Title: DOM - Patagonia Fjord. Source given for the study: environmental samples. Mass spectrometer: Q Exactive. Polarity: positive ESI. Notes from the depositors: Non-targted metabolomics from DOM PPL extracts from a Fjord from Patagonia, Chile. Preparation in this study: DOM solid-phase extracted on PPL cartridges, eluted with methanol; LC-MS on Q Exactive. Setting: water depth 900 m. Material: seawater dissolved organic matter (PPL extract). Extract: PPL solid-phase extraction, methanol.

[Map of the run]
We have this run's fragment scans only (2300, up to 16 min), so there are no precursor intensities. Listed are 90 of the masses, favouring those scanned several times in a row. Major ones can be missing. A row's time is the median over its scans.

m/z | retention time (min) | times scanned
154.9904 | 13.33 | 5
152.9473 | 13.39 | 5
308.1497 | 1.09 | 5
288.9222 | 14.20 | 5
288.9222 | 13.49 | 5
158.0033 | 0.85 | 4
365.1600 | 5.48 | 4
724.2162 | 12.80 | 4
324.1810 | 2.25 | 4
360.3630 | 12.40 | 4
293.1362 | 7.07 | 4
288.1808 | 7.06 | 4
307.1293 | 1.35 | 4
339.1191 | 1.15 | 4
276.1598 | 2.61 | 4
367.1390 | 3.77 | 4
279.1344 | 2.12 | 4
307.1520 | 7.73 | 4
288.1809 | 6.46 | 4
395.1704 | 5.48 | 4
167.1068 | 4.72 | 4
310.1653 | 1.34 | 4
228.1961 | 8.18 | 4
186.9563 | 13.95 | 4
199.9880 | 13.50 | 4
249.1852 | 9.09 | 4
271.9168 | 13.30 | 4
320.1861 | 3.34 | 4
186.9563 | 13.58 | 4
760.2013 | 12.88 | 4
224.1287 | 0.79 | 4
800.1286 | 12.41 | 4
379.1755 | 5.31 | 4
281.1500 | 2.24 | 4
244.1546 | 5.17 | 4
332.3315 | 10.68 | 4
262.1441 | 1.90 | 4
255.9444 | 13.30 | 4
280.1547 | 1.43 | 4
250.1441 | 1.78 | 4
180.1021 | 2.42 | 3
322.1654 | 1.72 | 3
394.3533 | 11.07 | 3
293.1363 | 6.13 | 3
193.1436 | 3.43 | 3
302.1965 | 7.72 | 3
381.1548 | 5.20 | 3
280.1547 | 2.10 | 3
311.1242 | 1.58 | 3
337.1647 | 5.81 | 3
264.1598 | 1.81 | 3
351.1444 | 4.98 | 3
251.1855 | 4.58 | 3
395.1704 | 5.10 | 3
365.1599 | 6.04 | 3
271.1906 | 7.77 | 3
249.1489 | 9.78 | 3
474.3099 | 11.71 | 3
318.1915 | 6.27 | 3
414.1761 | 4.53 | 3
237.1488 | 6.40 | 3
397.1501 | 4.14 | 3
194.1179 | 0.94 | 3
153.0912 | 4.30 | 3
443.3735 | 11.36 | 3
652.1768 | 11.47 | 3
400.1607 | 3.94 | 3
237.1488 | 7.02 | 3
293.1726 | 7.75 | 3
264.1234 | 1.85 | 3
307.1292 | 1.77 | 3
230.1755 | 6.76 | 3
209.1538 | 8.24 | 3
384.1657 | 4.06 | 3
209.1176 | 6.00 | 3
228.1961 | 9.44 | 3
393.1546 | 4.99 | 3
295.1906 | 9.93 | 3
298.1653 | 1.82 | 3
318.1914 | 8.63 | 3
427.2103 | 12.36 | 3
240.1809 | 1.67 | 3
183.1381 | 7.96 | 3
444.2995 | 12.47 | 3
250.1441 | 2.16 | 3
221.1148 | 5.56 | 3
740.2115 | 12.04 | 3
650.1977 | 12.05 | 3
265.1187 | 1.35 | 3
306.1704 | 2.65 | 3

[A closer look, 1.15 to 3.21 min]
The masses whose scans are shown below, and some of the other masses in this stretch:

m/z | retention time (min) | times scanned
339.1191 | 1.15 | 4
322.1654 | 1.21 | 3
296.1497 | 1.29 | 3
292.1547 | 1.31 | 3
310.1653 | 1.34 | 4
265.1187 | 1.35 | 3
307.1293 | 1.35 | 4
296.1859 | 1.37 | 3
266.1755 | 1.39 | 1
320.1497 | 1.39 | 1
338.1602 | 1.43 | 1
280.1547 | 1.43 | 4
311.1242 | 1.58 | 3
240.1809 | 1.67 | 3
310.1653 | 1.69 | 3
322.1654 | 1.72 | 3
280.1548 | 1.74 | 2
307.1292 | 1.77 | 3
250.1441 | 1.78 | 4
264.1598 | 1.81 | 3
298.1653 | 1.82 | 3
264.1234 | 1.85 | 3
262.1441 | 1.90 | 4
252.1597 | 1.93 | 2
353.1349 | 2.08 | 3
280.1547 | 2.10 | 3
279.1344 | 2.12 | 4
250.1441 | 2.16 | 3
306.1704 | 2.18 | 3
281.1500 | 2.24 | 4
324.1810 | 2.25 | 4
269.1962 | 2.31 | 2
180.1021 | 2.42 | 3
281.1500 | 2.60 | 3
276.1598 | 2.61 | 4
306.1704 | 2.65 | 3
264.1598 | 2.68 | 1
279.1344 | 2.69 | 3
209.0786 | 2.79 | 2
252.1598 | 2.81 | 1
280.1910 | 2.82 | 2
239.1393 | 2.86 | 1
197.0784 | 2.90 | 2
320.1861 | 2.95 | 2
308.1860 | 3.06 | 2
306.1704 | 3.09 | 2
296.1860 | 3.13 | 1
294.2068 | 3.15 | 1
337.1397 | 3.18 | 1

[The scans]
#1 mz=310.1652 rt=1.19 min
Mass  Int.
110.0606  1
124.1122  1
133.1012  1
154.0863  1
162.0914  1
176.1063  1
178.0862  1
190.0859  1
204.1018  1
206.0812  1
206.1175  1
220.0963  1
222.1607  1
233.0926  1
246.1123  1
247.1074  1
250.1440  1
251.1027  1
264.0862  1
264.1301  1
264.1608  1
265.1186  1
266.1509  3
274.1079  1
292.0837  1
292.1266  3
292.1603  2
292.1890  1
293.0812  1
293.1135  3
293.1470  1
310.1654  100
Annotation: Ion formula C16H24NO5+; adduct and structure open. This ion alone may not settle the call.

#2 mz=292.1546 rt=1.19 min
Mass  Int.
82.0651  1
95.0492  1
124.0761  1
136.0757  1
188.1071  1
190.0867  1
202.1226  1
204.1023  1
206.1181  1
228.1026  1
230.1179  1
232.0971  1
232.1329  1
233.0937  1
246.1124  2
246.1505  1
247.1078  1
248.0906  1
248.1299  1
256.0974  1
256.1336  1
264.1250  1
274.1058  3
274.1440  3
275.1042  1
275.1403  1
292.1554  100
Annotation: Ion formula C16H22NO4+; adduct and structure open. Estimated probability 1.00.
Assigned peaks:
292.1554 = C16H22NO4+ precursor
274.1440 = C16H20NO3+
256.1336 = C16H18NO2+
246.1124 = C14H16NO3+
232.1329 = C14H18NO2+
232.0971 = C13H14NO3+
230.1179 = C14H16NO2+
228.1026 = C14H14NO2+
206.1181 = C12H16NO2+
204.1023 = C12H14NO2+
202.1226 = C13H16NO+
190.0867 = C11H12NO2+
188.1071 = C12H14NO+
136.0757 = C8H10NO+
124.0761 = C7H10NO+
95.0492 = C6H7O+
82.0651 = C5H8N+

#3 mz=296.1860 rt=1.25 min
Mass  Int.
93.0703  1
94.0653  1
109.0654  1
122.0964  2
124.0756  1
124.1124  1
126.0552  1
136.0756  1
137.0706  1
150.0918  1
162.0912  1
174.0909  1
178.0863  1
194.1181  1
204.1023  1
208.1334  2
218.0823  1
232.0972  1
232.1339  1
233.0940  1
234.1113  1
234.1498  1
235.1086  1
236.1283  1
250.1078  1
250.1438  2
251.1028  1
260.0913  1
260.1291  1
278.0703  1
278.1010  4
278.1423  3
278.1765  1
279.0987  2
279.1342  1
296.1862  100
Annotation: Likely formula C16H25NO4 ([M+H]+, ion C16H26NO4+).

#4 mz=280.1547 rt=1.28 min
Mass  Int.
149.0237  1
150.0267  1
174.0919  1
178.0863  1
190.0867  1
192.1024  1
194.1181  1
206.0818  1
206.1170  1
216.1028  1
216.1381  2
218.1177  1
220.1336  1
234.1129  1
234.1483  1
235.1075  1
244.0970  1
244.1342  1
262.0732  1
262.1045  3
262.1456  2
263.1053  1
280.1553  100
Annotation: Ion formula C15H22NO4+; adduct and structure open. Estimated probability 0.93.
Assigned peaks:
280.1553 = C15H22NO4+ precursor
244.1342 = C15H18NO2+
234.1483 = C14H20NO2+
234.1129 = C13H16NO3+
220.1336 = C13H18NO2+
218.1177 = C13H16NO2+
216.1381 = C14H18NO+
216.1028 = C13H14NO2+
206.1170 = C12H16NO2+
206.0818 = C11H12NO3+
194.1181 = C11H16NO2+
192.1024 = C11H14NO2+
190.0867 = C11H12NO2+
178.0863 = C10H12NO2+
174.0919 = C11H12NO+
149.0237 = C8H5O3+

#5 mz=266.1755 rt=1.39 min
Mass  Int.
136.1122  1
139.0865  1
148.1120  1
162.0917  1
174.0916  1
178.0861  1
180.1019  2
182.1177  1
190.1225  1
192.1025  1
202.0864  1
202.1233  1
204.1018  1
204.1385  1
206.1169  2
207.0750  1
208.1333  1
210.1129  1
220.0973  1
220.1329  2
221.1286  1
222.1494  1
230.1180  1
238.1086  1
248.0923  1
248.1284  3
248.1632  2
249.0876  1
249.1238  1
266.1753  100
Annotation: Ion formula C15H24NO3+; adduct and structure open.

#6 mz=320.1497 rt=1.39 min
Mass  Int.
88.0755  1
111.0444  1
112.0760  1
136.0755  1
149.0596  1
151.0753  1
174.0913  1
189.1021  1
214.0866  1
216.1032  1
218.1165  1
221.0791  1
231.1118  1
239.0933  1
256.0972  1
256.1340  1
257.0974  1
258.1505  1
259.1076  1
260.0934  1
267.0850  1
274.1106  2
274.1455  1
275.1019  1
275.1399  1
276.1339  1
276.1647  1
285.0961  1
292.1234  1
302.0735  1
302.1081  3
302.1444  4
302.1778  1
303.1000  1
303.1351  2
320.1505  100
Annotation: Ion formula probably C17H22NO5+. This spectrum alone may not be enough to confirm it.

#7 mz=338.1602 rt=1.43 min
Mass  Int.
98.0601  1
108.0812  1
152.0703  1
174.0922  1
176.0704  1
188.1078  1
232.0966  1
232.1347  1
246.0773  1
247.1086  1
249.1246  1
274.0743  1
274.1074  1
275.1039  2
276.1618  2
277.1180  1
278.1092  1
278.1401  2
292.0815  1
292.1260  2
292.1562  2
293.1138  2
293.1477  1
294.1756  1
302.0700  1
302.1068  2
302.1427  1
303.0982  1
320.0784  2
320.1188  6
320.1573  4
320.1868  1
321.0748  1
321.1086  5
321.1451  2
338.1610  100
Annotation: Fragments with one fitting formula: 152.0703 C8H10NO2+, 108.0812 C7H10N+, 98.0601 C5H8NO+.

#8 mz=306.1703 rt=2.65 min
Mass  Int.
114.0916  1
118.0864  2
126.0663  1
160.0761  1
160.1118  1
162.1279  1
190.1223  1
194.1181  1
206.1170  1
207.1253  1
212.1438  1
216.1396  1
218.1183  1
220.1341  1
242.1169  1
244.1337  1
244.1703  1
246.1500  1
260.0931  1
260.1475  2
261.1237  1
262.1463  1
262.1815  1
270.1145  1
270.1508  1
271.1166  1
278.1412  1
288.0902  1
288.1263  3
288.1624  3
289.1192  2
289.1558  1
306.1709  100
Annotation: Ion formula probably C17H24NO4+. This spectrum alone may not be enough to confirm it.

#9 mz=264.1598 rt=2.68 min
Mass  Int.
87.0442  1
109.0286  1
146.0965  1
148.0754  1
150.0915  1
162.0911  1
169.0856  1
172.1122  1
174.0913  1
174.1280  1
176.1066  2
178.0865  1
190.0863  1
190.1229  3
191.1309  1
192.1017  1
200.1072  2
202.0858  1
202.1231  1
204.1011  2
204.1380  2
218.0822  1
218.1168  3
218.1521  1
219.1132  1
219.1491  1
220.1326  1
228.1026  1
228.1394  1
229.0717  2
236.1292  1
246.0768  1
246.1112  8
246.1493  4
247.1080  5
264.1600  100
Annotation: Ion formula probably C15H22NO3+. Estimated probability 0.89.
Assigned peaks:
264.1600 = C15H22NO3+ precursor
246.1493 = C15H20NO2+
220.1326 = C13H18NO2+
218.1168 = C13H16NO2+
204.1380 = C13H18NO+
204.1011 = C12H14NO2+
202.1231 = C13H16NO+
202.0858 = C12H12NO2+
200.1072 = C13H14NO+
192.1017 = C11H14NO2+
190.1229 = C12H16NO+
190.0863 = C11H12NO2+
178.0865 = C10H12NO2+
176.1066 = C11H14NO+
174.1280 = C12H16N+
174.0913 = C11H12NO+
172.1122 = C12H14N+
169.0856 = C9H13O3+
162.0911 = C10H12NO+
150.0915 = C9H12NO+
148.0754 = C9H10NO+
146.0965 = C10H12N+
109.0286 = C6H5O2+
87.0442 = C4H7O2+

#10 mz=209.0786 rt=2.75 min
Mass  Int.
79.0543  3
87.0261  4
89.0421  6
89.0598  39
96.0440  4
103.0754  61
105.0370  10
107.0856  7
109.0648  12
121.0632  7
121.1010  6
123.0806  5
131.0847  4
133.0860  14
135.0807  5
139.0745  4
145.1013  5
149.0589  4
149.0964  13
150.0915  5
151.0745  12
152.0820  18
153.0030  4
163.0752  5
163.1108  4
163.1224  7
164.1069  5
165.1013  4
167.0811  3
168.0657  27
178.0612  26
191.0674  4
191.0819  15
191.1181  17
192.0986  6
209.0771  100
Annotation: Likely formula C9H14O4 ([M+Na]+, ion C9H14NaO4+). This ion alone may not settle the call. Estimated probability 0.83.
Assigned peaks:
209.0771 = C9H14NaO4+ precursor
191.0674 = C9H12NaO3+
151.0745 = C9H11O2+
149.0589 = C9H9O2+
139.0745 = C8H11O2+
135.0807 = C9H11O+
133.0860 = C6H13O3+
121.0632 = C6H10NaO+
109.0648 = C7H9O+
107.0856 = C8H11+
103.0754 = C5H11O2+
89.0598 = C4H9O2+
79.0543 = C6H7+

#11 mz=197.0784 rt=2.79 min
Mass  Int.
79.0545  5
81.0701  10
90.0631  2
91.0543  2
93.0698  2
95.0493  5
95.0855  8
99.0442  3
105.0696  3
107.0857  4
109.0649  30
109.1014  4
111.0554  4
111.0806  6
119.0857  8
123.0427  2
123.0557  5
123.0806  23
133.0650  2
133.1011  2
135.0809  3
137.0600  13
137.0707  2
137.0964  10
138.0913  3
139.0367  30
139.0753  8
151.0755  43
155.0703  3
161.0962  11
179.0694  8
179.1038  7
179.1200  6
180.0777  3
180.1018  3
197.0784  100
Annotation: Ion formula probably C8H14NaO4+. This ion alone may not settle the call. Estimated probability 0.77.
Assigned peaks:
197.0784 = C8H14NaO4+ precursor
155.0703 = C8H11O3+
139.0753 = C8H11O2+
139.0367 = C5H8NaO3+
137.0600 = C8H9O2+
111.0806 = C7H11O+
109.0649 = C7H9O+
105.0696 = C8H9+
99.0442 = C5H7O2+
95.0855 = C7H11+
95.0493 = C6H7O+
93.0698 = C7H9+
91.0543 = C7H7+
81.0701 = C6H9+
79.0545 = C6H7+

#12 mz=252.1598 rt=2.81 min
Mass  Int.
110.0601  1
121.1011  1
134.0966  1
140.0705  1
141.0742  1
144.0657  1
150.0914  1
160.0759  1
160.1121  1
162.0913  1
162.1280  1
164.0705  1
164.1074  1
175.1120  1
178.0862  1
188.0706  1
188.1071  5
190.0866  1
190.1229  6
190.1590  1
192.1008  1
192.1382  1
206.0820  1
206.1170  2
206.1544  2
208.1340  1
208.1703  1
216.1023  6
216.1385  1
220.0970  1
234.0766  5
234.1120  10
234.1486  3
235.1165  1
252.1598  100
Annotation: Ion formula probably C14H22NO3+. Estimated probability 0.68.
Assigned peaks:
252.1598 = C14H22NO3+ precursor
234.1486 = C14H20NO2+
216.1385 = C14H18NO+
208.1703 = C13H22NO+
208.1340 = C12H18NO2+
206.1544 = C13H20NO+
206.1170 = C12H16NO2+
192.1382 = C12H18NO+
190.1590 = C13H20N+
190.1229 = C12H16NO+
190.0866 = C11H12NO2+
188.1071 = C12H14NO+
178.0862 = C10H12NO2+
175.1120 = C12H15O+
164.1074 = C10H14NO+
164.0705 = C9H10NO2+
162.1280 = C11H16N+
162.0913 = C10H12NO+
160.1121 = C11H14N+
150.0914 = C9H12NO+
144.0657 = C6H10NO3+
140.0705 = C7H10NO2+
134.0966 = C9H12N+
110.0601 = C6H8NO+

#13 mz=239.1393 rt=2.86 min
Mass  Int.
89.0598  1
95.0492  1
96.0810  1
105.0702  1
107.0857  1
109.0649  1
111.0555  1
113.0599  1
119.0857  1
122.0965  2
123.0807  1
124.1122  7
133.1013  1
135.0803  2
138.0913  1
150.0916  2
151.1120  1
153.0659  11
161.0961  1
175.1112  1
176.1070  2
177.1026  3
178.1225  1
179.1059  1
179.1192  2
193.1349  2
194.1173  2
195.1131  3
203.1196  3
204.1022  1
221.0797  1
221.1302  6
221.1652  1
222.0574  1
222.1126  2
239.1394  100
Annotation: Likely formula C12H18N2O3 ([M+H]+, ion C12H19N2O3+). Estimated probability 0.77.
Assigned peaks:
239.1394 = C12H19N2O3+ precursor
222.1126 = C12H16NO3+
204.1022 = C12H14NO2+
195.1131 = C10H15N2O2+
194.1173 = C11H16NO2+
178.1225 = C11H16NO+
177.1026 = C10H13N2O+
176.1070 = C11H14NO+
161.0961 = C11H13O+
153.0659 = C7H9N2O2+
151.1120 = C10H15O+
150.0916 = C9H12NO+
138.0913 = C8H12NO+
135.0803 = C9H11O+
133.1013 = C10H13+
124.1122 = C8H14N+
122.0965 = C8H12N+
119.0857 = C9H11+
113.0599 = C6H9O2+
111.0555 = C5H7N2O+
109.0649 = C7H9O+
107.0857 = C8H11+
105.0702 = C8H9+
96.0810 = C6H10N+
95.0492 = C6H7O+

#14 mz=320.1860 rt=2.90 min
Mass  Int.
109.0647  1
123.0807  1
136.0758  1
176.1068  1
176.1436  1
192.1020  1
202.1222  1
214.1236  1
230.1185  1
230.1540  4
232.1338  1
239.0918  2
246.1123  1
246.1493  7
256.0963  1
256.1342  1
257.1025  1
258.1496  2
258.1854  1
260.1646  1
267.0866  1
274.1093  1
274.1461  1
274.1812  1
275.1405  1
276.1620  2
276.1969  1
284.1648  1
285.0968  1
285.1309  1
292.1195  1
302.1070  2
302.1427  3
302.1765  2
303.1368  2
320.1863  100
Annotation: Ion formula probably C18H26NO4+.

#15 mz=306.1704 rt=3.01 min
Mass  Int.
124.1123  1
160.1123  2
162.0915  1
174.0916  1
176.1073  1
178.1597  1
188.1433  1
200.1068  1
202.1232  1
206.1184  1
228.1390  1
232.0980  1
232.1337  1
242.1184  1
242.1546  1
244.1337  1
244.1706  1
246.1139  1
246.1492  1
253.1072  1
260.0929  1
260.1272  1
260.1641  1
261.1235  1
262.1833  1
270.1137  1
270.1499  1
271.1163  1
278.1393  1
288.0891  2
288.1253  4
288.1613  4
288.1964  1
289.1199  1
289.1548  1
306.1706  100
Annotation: Ion formula probably C17H24NO4+.

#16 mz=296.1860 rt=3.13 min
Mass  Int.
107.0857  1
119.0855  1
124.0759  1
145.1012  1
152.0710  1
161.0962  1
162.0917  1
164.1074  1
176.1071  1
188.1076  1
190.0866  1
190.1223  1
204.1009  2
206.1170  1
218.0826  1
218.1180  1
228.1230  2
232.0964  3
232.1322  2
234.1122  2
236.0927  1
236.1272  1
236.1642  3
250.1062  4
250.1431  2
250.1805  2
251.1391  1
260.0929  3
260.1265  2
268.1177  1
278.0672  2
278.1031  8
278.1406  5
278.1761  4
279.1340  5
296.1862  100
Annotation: Ion formula probably C16H26NO4+.

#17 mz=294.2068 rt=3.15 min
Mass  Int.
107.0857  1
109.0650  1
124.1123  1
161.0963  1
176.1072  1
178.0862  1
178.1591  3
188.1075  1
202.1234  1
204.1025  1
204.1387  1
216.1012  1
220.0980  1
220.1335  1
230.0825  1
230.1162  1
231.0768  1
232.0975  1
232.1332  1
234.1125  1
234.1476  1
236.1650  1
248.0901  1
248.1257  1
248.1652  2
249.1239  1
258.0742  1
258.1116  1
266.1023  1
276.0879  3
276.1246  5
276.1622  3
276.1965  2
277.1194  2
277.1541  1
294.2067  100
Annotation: Neutral losses: H2O to 276.1965, C2H6O to 248.1652. Fragments with one fitting formula: 124.1123 C8H14N+, 109.0650 C7H9O+, 107.0857 C8H11+.

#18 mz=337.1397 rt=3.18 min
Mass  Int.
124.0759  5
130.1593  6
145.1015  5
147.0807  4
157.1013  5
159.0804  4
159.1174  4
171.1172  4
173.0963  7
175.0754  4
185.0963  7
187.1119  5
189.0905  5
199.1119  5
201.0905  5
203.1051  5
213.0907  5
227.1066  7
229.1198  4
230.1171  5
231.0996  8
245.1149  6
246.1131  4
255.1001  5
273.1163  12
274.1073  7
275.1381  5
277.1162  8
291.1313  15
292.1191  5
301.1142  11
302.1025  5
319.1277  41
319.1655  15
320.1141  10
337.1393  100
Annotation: Ion formula C16H21N2O6+; adduct and structure open.

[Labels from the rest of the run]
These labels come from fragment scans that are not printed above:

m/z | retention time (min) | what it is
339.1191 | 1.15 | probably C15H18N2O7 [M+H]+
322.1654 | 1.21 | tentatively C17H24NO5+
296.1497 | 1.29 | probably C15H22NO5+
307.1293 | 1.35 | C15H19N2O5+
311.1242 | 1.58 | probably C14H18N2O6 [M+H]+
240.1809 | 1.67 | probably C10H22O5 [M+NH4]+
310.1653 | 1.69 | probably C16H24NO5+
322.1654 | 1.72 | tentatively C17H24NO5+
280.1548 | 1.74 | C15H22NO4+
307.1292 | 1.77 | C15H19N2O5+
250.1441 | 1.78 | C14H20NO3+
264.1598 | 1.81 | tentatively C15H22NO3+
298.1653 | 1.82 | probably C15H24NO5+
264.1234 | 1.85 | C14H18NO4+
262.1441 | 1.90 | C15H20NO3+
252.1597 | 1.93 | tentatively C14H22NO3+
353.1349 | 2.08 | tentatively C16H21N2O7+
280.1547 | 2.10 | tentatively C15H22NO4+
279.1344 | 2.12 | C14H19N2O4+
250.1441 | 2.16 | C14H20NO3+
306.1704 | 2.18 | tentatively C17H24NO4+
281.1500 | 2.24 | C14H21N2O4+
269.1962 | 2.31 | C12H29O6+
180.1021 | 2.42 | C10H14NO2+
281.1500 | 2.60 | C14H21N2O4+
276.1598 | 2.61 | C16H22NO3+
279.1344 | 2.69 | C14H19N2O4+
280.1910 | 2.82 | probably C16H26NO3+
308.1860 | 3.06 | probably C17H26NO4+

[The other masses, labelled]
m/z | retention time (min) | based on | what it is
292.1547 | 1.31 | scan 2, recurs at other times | C16H22NO4+ (perhaps background, or a peak's tail)
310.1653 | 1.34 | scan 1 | probably C16H24NO5+
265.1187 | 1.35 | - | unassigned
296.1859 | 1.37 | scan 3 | probably C16H25NO4 [M+H]+
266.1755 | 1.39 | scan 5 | probably C15H24NO3+
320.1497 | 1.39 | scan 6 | tentatively C17H22NO5+
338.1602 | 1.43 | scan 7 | unassigned
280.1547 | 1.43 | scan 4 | C15H22NO4+
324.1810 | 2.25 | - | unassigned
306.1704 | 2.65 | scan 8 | tentatively C17H24NO4+
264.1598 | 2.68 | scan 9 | tentatively C15H22NO3+
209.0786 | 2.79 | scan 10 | probably C9H14O4 [M+Na]+
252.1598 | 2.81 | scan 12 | tentatively C14H22NO3+
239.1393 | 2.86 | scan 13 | probably C12H18N2O3 [M+H]+
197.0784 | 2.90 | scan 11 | tentatively C8H14NaO4+
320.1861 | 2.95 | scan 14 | tentatively C18H26NO4+
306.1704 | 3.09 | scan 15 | tentatively C17H24NO4+
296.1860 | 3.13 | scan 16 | tentatively C16H26NO4+
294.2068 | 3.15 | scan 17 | unassigned
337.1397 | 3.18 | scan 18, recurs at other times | probably C16H21N2O6+ (perhaps background, or a peak's tail)